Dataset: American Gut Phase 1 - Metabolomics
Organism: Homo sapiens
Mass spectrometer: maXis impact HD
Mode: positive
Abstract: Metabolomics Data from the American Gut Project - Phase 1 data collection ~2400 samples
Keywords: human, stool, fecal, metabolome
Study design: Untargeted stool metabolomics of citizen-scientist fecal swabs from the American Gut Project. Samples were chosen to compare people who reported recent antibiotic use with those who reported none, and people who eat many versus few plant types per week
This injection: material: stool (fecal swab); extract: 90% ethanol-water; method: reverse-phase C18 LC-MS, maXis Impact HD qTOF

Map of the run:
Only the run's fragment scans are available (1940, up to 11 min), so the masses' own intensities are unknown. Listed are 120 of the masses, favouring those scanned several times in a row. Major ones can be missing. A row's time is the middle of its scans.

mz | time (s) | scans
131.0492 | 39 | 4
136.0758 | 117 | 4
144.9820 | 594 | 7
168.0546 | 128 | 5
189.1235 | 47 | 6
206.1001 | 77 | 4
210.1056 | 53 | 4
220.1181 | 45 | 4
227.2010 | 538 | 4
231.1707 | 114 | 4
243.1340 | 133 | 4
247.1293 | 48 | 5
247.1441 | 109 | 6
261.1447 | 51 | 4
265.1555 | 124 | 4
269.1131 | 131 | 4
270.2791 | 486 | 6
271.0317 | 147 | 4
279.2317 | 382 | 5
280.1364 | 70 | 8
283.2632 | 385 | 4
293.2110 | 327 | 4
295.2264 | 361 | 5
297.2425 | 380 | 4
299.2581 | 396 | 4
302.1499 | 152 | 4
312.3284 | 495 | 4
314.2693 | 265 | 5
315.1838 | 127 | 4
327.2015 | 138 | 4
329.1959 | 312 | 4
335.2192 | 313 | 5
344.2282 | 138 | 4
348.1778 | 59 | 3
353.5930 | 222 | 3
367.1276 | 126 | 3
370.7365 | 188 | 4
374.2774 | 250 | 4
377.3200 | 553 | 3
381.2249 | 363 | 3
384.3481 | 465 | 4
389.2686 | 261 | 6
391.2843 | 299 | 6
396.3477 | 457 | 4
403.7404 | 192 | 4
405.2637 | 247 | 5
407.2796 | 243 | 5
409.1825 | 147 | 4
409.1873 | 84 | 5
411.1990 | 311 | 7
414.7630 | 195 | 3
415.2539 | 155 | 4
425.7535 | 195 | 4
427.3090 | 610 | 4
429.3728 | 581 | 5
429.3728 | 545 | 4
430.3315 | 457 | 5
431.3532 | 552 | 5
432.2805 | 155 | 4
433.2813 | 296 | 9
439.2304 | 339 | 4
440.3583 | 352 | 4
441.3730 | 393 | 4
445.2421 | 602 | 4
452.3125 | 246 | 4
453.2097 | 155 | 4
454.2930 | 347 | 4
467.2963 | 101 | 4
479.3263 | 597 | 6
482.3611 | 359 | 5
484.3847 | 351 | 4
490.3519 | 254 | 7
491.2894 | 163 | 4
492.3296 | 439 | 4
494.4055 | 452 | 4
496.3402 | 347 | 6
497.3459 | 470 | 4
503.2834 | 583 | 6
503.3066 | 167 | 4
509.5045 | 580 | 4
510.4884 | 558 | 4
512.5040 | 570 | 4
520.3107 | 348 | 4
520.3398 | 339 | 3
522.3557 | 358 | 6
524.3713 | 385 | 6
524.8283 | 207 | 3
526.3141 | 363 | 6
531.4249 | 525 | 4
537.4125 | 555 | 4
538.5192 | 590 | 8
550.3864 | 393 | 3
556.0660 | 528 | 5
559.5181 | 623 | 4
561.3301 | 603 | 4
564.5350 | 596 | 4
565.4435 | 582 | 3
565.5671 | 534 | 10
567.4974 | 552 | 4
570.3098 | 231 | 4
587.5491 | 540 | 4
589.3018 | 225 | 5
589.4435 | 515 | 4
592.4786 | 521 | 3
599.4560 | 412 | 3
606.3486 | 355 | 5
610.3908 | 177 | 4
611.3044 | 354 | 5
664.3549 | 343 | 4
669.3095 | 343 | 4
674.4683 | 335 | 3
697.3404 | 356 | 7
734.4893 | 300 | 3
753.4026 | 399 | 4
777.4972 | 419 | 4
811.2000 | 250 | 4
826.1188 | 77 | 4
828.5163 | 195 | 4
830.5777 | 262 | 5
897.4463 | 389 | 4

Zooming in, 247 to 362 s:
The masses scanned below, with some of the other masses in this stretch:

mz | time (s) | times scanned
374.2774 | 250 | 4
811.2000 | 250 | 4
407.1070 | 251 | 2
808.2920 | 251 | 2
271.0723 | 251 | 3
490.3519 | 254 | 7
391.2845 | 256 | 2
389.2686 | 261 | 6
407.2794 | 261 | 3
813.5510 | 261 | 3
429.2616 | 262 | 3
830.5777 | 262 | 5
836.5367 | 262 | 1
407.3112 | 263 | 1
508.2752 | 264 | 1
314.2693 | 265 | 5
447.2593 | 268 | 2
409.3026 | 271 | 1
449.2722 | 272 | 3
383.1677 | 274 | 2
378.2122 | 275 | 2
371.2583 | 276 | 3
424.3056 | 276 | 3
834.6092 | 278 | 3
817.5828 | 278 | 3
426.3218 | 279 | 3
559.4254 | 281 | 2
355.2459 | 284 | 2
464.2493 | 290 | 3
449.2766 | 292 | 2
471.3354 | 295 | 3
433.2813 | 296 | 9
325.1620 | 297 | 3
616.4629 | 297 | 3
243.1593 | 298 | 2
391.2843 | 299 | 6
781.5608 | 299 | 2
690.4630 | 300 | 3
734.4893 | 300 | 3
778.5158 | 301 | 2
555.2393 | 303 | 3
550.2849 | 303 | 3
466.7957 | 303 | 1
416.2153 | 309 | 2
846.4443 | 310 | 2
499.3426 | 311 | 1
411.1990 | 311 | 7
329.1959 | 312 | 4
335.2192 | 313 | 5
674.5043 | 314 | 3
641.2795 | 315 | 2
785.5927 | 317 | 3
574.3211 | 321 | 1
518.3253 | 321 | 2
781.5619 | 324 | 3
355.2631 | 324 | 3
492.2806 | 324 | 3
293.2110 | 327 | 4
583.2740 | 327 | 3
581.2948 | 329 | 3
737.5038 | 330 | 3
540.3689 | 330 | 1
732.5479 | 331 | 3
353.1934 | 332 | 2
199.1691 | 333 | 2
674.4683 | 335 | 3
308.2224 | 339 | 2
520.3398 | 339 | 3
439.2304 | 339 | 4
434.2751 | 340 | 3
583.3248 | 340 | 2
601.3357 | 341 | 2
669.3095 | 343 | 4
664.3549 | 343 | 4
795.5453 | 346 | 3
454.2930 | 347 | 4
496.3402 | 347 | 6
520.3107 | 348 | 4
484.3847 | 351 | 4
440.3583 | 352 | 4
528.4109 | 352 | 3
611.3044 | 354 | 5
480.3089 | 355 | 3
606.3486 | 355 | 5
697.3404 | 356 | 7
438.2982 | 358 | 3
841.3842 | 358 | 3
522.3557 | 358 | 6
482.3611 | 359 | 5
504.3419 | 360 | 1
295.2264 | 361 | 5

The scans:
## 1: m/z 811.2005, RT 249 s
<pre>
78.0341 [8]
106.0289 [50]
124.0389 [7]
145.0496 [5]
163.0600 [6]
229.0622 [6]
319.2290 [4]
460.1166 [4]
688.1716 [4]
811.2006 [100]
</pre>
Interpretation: Likely inositol hexanicotinate, O=C(OC1C(OC(=O)c2cccnc2)C(OC(=O)c2cccnc2)C(OC(=O)c2cccnc2)C(OC(=O)c2cccnc2)C1OC(=O)c1cccnc1)c1cccnc1 (C42H30N6O12, [M+H]+).
Chance of each structure for C42H30N6O12 [M+H]+: inositol hexanicotinate, O=C(OC1C(OC(=O)c2cccnc2)C(OC(=O)c2cccnc2)C(OC(=O)c2cccnc2)C(OC(=O)c2cccnc2)C1OC(=O)c1cccnc1)c1cccnc1, p=0.79; other, p=0.21
Peak formulas, by exact mass: m/z 78.0341 C5H4N+ (piece *c1cccnc1); m/z 106.0289 C6H4NO+ (piece *C(=O)c1cccnc1); m/z 124.0389 C6H6NO2+ (piece *OC(=O)c1cccnc1); m/z 145.0496 C6H9O4+; m/z 163.0600 C6H11O5+; m/z 688.1716 C41H26N3O8+; m/z 811.2006 C42H31N6O12+ (precursor)

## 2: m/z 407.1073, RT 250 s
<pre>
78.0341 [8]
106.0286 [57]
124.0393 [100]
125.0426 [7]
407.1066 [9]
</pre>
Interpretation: Fragments with one fitting formula: 124.0393 C6H6NO2+, 78.0341 C5H4N+. Formula: undetermined. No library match.

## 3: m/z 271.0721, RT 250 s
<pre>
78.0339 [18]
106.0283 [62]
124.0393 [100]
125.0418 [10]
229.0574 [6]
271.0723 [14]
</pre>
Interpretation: Fragments with one fitting formula: 124.0393 C6H6NO2+, 78.0339 C5H4N+. Candidate ion formulas, none certain: C14H11N2O4+, score 0.15. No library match.

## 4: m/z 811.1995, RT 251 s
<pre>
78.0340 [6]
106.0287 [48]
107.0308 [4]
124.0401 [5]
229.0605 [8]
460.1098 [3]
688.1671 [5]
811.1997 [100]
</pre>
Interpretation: Likely inositol hexanicotinate, O=C(OC1C(OC(=O)c2cccnc2)C(OC(=O)c2cccnc2)C(OC(=O)c2cccnc2)C(OC(=O)c2cccnc2)C1OC(=O)c1cccnc1)c1cccnc1 (C42H30N6O12, [M+H]+).
Chance of each structure for C42H30N6O12 [M+H]+: inositol hexanicotinate, O=C(OC1C(OC(=O)c2cccnc2)C(OC(=O)c2cccnc2)C(OC(=O)c2cccnc2)C(OC(=O)c2cccnc2)C1OC(=O)c1cccnc1)c1cccnc1, p=0.81; other, p=0.19
Peak formulas, by exact mass: m/z 78.0340 C5H4N+ (piece *c1cccnc1); m/z 106.0287 C6H4NO+ (piece *C(=O)c1cccnc1); m/z 124.0401 C6H6NO2+ (piece *OC(=O)c1cccnc1); m/z 229.0605 C12H9N2O3+; m/z 688.1671 C36H26N5O10+; m/z 811.1997 C42H31N6O12+ (precursor)

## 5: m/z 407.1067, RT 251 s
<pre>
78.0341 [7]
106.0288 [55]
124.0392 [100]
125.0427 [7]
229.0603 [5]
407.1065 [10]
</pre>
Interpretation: Fragments with one fitting formula: 124.0392 C6H6NO2+, 78.0341 C5H4N+. Formula: undetermined. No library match.

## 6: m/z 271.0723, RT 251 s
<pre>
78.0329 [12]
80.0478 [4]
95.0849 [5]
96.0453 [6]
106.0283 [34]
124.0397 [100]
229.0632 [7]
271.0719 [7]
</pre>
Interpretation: Fragments with one fitting formula: 124.0397 C6H6NO2+, 95.0849 C7H11+. Formula: undetermined. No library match.

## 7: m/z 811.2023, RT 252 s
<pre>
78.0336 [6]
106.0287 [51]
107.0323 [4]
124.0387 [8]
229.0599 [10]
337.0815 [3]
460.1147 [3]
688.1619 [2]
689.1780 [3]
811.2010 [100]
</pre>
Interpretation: Likely inositol hexanicotinate, O=C(OC1C(OC(=O)c2cccnc2)C(OC(=O)c2cccnc2)C(OC(=O)c2cccnc2)C(OC(=O)c2cccnc2)C1OC(=O)c1cccnc1)c1cccnc1 (C42H30N6O12, [M+H]+).
Chance of each structure for C42H30N6O12 [M+H]+: inositol hexanicotinate, O=C(OC1C(OC(=O)c2cccnc2)C(OC(=O)c2cccnc2)C(OC(=O)c2cccnc2)C(OC(=O)c2cccnc2)C1OC(=O)c1cccnc1)c1cccnc1, p=0.80; other, p=0.20
Peak formulas, by exact mass: m/z 78.0336 C5H4N+ (piece *c1cccnc1); m/z 106.0287 C6H4NO+ (piece *C(=O)c1cccnc1); m/z 124.0387 C6H6NO2+ (piece *OC(=O)c1cccnc1); m/z 229.0599 C12H9N2O3+; m/z 337.0815 C18H13N2O5+; m/z 460.1147 C24H18N3O7+; m/z 811.2010 C42H31N6O12+ (precursor)

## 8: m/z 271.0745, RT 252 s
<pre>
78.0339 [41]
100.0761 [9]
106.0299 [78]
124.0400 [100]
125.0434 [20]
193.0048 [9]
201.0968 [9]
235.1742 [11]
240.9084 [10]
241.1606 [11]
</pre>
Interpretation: Best ion formula, uncertain: C11H15N2O4S+.
Peak formulas, by exact mass: m/z 78.0339 C5H4N+; m/z 100.0761 C5H10NO+; m/z 124.0400 C6H6NO2+

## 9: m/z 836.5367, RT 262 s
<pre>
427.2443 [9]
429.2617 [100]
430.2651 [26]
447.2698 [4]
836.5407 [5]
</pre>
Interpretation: Composition C48H76NaO10+; not identified further. The selected precursor is its M+1 isotope peak.

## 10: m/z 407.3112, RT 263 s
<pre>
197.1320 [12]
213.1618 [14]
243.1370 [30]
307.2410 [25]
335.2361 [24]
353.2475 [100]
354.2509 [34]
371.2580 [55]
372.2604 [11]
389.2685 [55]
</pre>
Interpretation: Formula: undetermined. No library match.

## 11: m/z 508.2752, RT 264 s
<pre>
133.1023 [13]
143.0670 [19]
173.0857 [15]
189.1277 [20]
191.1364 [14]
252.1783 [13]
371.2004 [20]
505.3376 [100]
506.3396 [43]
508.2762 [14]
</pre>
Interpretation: Formula: undetermined. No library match.

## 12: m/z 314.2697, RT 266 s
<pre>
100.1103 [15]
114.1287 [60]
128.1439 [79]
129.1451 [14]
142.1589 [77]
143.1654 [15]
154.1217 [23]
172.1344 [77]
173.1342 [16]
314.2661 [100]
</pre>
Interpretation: Fragments with one fitting formula: 142.1589 C9H20N+, 128.1439 C8H18N+. Formula: undetermined. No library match.

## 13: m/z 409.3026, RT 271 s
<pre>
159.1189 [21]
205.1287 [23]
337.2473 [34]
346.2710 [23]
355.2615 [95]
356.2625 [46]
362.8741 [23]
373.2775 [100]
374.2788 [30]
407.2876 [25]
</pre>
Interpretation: Formula: undetermined. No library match.

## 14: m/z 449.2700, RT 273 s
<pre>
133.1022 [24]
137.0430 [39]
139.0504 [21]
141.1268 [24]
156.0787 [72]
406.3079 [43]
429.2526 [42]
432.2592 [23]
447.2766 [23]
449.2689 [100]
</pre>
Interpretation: Fragments with one fitting formula: 139.0504 C6H7N2O2+. Formula: undetermined. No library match.

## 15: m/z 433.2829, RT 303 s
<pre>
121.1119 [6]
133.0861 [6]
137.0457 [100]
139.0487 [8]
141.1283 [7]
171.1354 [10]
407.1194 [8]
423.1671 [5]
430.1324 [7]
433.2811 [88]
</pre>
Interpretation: Fragments with one fitting formula: 137.0457 C5H5N4O+, 133.0861 C6H13O3+. Formula: undetermined. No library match.

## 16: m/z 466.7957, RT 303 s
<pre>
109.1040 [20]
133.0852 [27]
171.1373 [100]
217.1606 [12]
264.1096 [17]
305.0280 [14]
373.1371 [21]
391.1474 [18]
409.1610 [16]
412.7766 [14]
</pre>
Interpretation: Formula: undetermined. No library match.

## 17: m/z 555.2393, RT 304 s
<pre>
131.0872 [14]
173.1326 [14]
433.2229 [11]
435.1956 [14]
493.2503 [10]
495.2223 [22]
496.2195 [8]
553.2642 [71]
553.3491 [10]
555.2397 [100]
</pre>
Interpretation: Best ion formula, uncertain: C25H40NaO12+. A better scan would help confirm this.

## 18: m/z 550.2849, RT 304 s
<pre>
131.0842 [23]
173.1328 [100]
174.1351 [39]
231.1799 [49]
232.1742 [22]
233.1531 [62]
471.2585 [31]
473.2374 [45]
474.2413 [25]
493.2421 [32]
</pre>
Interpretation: Best ion formula, uncertain: C25H44NO12+. A better scan would help confirm this.

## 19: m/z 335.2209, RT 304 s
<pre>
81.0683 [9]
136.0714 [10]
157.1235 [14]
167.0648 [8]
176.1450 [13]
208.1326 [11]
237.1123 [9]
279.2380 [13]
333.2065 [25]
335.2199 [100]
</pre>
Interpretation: Best ion formula, uncertain: C20H31O4+.

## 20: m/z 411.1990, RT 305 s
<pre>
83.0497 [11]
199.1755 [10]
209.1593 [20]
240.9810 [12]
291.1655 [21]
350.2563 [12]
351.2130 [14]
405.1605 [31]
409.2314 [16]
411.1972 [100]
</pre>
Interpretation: Best ion formula, uncertain: C19H32NaO8+. A better scan would help confirm this.

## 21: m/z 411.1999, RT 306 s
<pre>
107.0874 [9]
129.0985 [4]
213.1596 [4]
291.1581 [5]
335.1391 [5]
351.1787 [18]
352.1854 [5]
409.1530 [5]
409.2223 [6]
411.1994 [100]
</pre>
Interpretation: Best ion formula, uncertain: C19H32NaO8+. A better scan would help confirm this.

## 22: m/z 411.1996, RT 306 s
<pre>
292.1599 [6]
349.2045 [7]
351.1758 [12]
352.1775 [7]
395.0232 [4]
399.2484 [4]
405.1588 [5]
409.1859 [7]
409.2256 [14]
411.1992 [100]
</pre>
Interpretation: Best ion formula, uncertain: C19H32NaO8+. A better scan would help confirm this.

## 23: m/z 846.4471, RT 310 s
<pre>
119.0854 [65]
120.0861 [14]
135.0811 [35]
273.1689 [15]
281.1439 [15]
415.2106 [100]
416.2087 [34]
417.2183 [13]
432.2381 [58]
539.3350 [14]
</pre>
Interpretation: Fragments with one fitting formula: 135.0811 C9H11O+, 119.0854 C9H11+. Formula: undetermined. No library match.

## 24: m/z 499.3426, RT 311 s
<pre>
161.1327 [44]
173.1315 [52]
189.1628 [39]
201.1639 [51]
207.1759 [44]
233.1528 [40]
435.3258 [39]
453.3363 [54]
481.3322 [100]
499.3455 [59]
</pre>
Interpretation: Neutral losses: H2O to 481.3322, CH2O2 to 453.3363, CH2O2 + H2O to 435.3258. Fragments with one fitting formula: 161.1327 C12H17+. Formula: undetermined. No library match.

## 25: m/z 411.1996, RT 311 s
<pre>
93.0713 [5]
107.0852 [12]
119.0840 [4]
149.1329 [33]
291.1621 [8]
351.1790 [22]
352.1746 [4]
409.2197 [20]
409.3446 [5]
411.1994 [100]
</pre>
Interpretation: Ion C19H32NaO8+, likely [M+Na]+ of C19H32O8; structure open. A better scan would help confirm this.
Peak formulas, by exact mass: m/z 107.0852 C8H11+; m/z 149.1329 C11H17+; m/z 411.1994 C19H32NaO8+ (precursor)

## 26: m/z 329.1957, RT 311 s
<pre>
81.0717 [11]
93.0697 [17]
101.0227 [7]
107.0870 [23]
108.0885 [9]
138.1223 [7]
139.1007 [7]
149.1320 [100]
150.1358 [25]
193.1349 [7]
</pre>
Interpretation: Ion C17H29O6+, likely [M+H]+ of C17H28O6; structure open.
Peak formulas, by exact mass: m/z 93.0697 C7H9+; m/z 101.0227 C4H5O3+; m/z 149.1320 C11H17+

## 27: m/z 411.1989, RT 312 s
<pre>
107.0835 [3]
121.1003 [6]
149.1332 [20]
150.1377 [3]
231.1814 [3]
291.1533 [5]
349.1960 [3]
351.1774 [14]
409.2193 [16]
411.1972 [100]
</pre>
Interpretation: Best ion formula, uncertain: C19H32NaO8+. A better scan would help confirm this.
Peak formulas, by exact mass: m/z 121.1003 C9H13+; m/z 149.1332 C11H17+; m/z 351.1774 C17H28NaO6+; m/z 411.1972 C19H32NaO8+ (precursor)

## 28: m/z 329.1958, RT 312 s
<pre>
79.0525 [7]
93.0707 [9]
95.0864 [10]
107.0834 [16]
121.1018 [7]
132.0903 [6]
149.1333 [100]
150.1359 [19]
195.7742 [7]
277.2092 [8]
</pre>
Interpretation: Ion C17H29O6+, likely [M+H]+ of C17H28O6; structure open. A better scan would help confirm this.
Peak formulas, by exact mass: m/z 93.0707 C7H9+; m/z 95.0864 C7H11+; m/z 121.1018 C9H13+; m/z 149.1333 C11H17+

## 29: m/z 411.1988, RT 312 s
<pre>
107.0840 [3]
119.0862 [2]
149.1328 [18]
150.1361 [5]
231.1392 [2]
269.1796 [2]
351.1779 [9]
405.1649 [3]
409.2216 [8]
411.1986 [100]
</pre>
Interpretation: Best ion formula, uncertain: C19H32NaO8+.
Peak formulas, by exact mass: m/z 119.0862 C9H11+; m/z 149.1328 C11H17+; m/z 351.1779 C17H28NaO6+; m/z 411.1986 C19H32NaO8+ (precursor)

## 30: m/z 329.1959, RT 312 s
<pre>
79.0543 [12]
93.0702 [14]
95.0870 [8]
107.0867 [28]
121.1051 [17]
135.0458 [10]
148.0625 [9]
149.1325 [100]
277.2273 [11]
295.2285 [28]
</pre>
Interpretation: Ion C17H29O6+, likely [M+H]+ of C17H28O6; structure open. A better scan would help confirm this.
Peak formulas, by exact mass: m/z 79.0543 C6H7+; m/z 93.0702 C7H9+; m/z 149.1325 C11H17+

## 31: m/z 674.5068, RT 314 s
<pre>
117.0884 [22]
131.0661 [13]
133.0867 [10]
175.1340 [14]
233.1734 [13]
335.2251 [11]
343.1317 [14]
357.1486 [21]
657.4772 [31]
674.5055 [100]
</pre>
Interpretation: Best ion formula, uncertain: C33H72NO12+. A better scan would help confirm this.

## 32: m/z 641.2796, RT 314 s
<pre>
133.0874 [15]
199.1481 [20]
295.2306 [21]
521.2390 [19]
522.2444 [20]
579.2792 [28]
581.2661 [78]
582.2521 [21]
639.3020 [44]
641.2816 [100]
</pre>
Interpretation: Best ion formula, uncertain: C29H46NaO14+. A better scan would help confirm this. Some main peaks are unassigned, so the spectrum may be mixed.

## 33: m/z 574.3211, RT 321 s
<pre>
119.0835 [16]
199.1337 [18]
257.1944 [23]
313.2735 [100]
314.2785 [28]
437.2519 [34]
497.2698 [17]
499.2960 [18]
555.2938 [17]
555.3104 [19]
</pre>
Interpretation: Best ion formula, uncertain: C28H48NO11+. This ion alone may not settle the call.

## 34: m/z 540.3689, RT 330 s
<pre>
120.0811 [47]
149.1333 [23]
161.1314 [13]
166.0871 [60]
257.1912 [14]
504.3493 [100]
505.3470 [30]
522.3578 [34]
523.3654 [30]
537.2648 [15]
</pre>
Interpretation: [M+H]+ of C33H49NO5; a weak lead is Phe-DCA, CC(CCC(=O)NC(Cc1ccccc1)C(=O)O)C1CCC2C3CCC4CC(O)CCC4(C)C3CC(O)C12C or something close to it. Class: Steroids and steroid derivatives.
Chance of each structure for C33H49NO5 [M+H]+: Phenylalanine conjugated chenodeoxycholic acid, CC(CCC(=O)NC(Cc1ccccc1)C(=O)O)C1CCC2C3C(O)CC4CC(O)CCC4(C)C3CCC12C, p=0.14; Phe-DCA, CC(CCC(=O)NC(Cc1ccccc1)C(=O)O)C1CCC2C3CCC4CC(O)CCC4(C)C3CC(O)C12C, p=0.14; COC(=O)C(NC(=O)CCC(C)C1CCC2C3CCC4CC(O)CCC4(C)C3CC(O)C12C)c1ccccc1, p=0.05; other, p=0.67
Peak formulas, by exact mass: m/z 120.0811 C8H10N+; m/z 149.1333 C11H17+; m/z 166.0871 C9H12NO2+; m/z 257.1912 C18H25O+; m/z 504.3493 C33H46NO3+; m/z 522.3578 C33H48NO4+; m/z 523.3654 C33H49NO4+•

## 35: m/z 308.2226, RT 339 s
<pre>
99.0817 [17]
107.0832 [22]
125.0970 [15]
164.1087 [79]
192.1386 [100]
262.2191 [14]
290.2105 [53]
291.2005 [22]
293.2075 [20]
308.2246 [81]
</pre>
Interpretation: Formula: undetermined. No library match.

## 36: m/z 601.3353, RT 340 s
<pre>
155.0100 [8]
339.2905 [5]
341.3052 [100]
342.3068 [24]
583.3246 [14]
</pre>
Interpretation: Probably LPI 18:0, C27H53O12P, as [M+H]+.
Peak formulas, by exact mass: m/z 155.0100 C3H8O5P+; m/z 339.2905 C21H39O3+; m/z 341.3052 C21H41O3+; m/z 583.3246 C27H52O11P+

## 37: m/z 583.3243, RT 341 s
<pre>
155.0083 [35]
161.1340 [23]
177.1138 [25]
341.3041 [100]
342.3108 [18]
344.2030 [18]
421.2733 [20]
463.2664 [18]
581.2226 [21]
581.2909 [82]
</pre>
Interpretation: A weak lead: LPI 18:0, C27H53O12P, [M+H-H2O]+.

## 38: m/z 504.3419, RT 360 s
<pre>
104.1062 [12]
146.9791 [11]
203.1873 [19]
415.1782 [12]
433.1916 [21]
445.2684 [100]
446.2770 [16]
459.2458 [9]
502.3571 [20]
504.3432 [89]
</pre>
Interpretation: A weak lead: LPC O-16:0, C24H52NO6P, [M+Na]+.
Peak formulas, by exact mass: m/z 104.1062 C5H14NO+; m/z 445.2684 C21H43NaO6P+; m/z 504.3432 C24H52NNaO6P+ (precursor)

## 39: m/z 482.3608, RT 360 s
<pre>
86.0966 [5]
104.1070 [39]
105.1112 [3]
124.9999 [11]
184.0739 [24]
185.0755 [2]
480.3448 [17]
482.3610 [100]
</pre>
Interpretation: Elutes with scan 38, and the two masses fit one molecule, C24H52NO6P, as [M+Na]+ there and [M+H]+ here. Probably LPC O-16:0, C24H52NO6P, as [M+H]+.
Peak formulas, by exact mass: m/z 86.0966 C5H12N+; m/z 104.1070 C5H14NO+; m/z 124.9999 C2H6O4P+; m/z 184.0739 C5H15NO4P+; m/z 482.3610 C24H53NO6P+ (precursor)

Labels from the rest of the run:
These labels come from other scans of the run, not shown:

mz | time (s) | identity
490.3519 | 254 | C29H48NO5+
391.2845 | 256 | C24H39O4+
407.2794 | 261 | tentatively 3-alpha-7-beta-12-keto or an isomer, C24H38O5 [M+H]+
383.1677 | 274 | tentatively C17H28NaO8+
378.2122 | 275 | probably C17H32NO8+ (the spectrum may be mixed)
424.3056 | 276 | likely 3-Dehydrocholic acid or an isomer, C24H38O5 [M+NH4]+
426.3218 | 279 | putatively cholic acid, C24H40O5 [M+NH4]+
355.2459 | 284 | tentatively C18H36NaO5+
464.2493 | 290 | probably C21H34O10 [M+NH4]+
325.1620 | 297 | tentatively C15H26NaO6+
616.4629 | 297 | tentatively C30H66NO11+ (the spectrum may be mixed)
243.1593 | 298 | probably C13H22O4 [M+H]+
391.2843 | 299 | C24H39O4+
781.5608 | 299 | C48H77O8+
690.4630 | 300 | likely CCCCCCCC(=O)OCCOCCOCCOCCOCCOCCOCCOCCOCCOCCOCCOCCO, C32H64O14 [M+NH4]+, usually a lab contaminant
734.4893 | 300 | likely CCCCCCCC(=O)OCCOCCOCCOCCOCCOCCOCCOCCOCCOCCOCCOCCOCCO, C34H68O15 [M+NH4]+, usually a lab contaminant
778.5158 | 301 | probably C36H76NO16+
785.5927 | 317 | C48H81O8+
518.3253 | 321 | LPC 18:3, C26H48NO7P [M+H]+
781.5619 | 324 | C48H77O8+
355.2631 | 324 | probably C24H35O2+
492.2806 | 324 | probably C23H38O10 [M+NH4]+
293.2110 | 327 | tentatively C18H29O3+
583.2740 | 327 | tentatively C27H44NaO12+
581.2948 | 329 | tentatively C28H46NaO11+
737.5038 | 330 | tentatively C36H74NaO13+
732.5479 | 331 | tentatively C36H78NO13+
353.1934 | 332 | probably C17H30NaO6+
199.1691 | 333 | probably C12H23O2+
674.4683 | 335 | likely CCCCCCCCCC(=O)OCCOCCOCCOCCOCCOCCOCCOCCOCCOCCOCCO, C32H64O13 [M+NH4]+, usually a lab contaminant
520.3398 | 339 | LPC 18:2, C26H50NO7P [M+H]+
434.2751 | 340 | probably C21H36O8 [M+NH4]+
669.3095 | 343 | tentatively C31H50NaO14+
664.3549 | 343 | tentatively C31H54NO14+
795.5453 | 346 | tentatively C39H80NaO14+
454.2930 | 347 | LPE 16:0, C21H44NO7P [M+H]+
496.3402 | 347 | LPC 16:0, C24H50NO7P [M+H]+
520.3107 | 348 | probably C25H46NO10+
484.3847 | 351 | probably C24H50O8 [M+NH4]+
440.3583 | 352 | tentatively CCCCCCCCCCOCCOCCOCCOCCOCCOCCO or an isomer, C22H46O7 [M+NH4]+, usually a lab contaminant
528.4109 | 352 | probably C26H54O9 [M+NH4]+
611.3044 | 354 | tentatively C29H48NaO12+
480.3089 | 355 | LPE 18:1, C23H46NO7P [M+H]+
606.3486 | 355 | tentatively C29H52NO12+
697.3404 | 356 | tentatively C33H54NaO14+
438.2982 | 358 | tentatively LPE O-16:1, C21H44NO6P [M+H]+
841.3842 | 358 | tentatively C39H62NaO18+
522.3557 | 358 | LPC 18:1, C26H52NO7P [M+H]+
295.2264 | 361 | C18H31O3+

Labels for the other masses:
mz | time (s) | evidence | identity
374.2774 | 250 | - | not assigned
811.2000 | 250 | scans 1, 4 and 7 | likely inositol hexanicotinate, C42H30N6O12 [M+H]+
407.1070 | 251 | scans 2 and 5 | not assigned
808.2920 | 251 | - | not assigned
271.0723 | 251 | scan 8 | tentatively C11H15N2O4S+
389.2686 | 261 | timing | probably [M+H-H2O]+ of the molecule that gives 407.2794 (tentatively 3-alpha-7-beta-12-keto or an isomer)
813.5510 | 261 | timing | probably [2M+H]+ of the molecule that gives 407.2794 (tentatively 3-alpha-7-beta-12-keto or an isomer)
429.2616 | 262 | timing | probably [M+Na]+ of the molecule that gives 407.2794 (tentatively 3-alpha-7-beta-12-keto or an isomer)
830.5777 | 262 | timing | probably [2M+NH4]+ of the molecule that gives 407.2794 (tentatively 3-alpha-7-beta-12-keto or an isomer)
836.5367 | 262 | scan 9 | perhaps an isotope peak of C48H76NaO10+
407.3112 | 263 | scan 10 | not assigned
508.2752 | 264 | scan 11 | not assigned
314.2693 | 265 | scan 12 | not assigned
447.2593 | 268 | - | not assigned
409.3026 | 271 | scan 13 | not assigned
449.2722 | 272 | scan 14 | not assigned
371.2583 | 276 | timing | probably [M+H-2H2O]+ of the molecule that gives 424.3056 (likely 3-Dehydrocholic acid or an isomer)
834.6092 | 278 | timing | probably [2M+NH4]+ of the molecule that gives 426.3218 (putatively cholic acid)
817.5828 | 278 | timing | probably [2M+H]+ of the molecule that gives 426.3218 (putatively cholic acid)
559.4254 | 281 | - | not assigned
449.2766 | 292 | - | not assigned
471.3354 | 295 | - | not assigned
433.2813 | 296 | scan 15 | not assigned
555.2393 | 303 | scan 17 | tentatively C25H40NaO12+
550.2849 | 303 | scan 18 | tentatively C25H44NO12+
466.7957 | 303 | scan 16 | not assigned
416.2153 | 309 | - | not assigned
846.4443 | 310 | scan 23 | not assigned
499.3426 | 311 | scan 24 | not assigned
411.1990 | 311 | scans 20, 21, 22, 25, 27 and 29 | probably C19H32O8 [M+Na]+
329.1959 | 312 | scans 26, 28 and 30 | probably C17H28O6 [M+H]+
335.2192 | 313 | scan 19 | tentatively C20H31O4+
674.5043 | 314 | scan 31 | tentatively C33H72NO12+
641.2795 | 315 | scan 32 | tentatively C29H46NaO14+ (the spectrum may be mixed)
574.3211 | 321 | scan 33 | tentatively C28H48NO11+
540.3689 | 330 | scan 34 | tentatively Phe-DCA or an isomer, C33H49NO5 [M+H]+
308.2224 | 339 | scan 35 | not assigned
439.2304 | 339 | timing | probably [M+Na]+ of the molecule that gives 434.2751 (C21H36O8)
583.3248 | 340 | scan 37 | tentatively LPI 18:0, C27H53O12P [M+H-H2O]+
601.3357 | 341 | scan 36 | likely LPI 18:0, C27H53O12P [M+H]+
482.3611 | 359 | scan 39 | likely LPC O-16:0, C24H52NO6P [M+H]+
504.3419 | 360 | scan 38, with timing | probably [M+Na]+ of the molecule that gives 482.3611 (likely LPC O-16:0)

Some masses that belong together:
- At 261 s, 5 masses probably come from one molecule, tentatively 3-alpha-7-beta-12-keto or an isomer (C24H38O5): 407.2794 [M+H]+, 429.2616 [M+Na]+, 389.2686 [M+H-H2O]+, 813.5510 [2M+H]+ and 830.5777 [2M+NH4]+.
- At 276 s, 2 masses probably come from one molecule, likely 3-Dehydrocholic acid or an isomer (C24H38O5): 424.3056 [M+NH4]+ and 371.2583 [M+H-2H2O]+.
- At 279 s, 3 masses probably come from one molecule, putatively cholic acid (C24H40O5): 426.3218 [M+NH4]+, 817.5828 [2M+H]+ and 834.6092 [2M+NH4]+.
- At 340 s, 2 masses probably come from one molecule, C21H36O8: 434.2751 [M+NH4]+ and 439.2304 [M+Na]+.
- At 359 s, 2 masses probably come from one molecule, likely LPC O-16:0 (C24H52NO6P): 482.3611 [M+H]+ and 504.3419 [M+Na]+.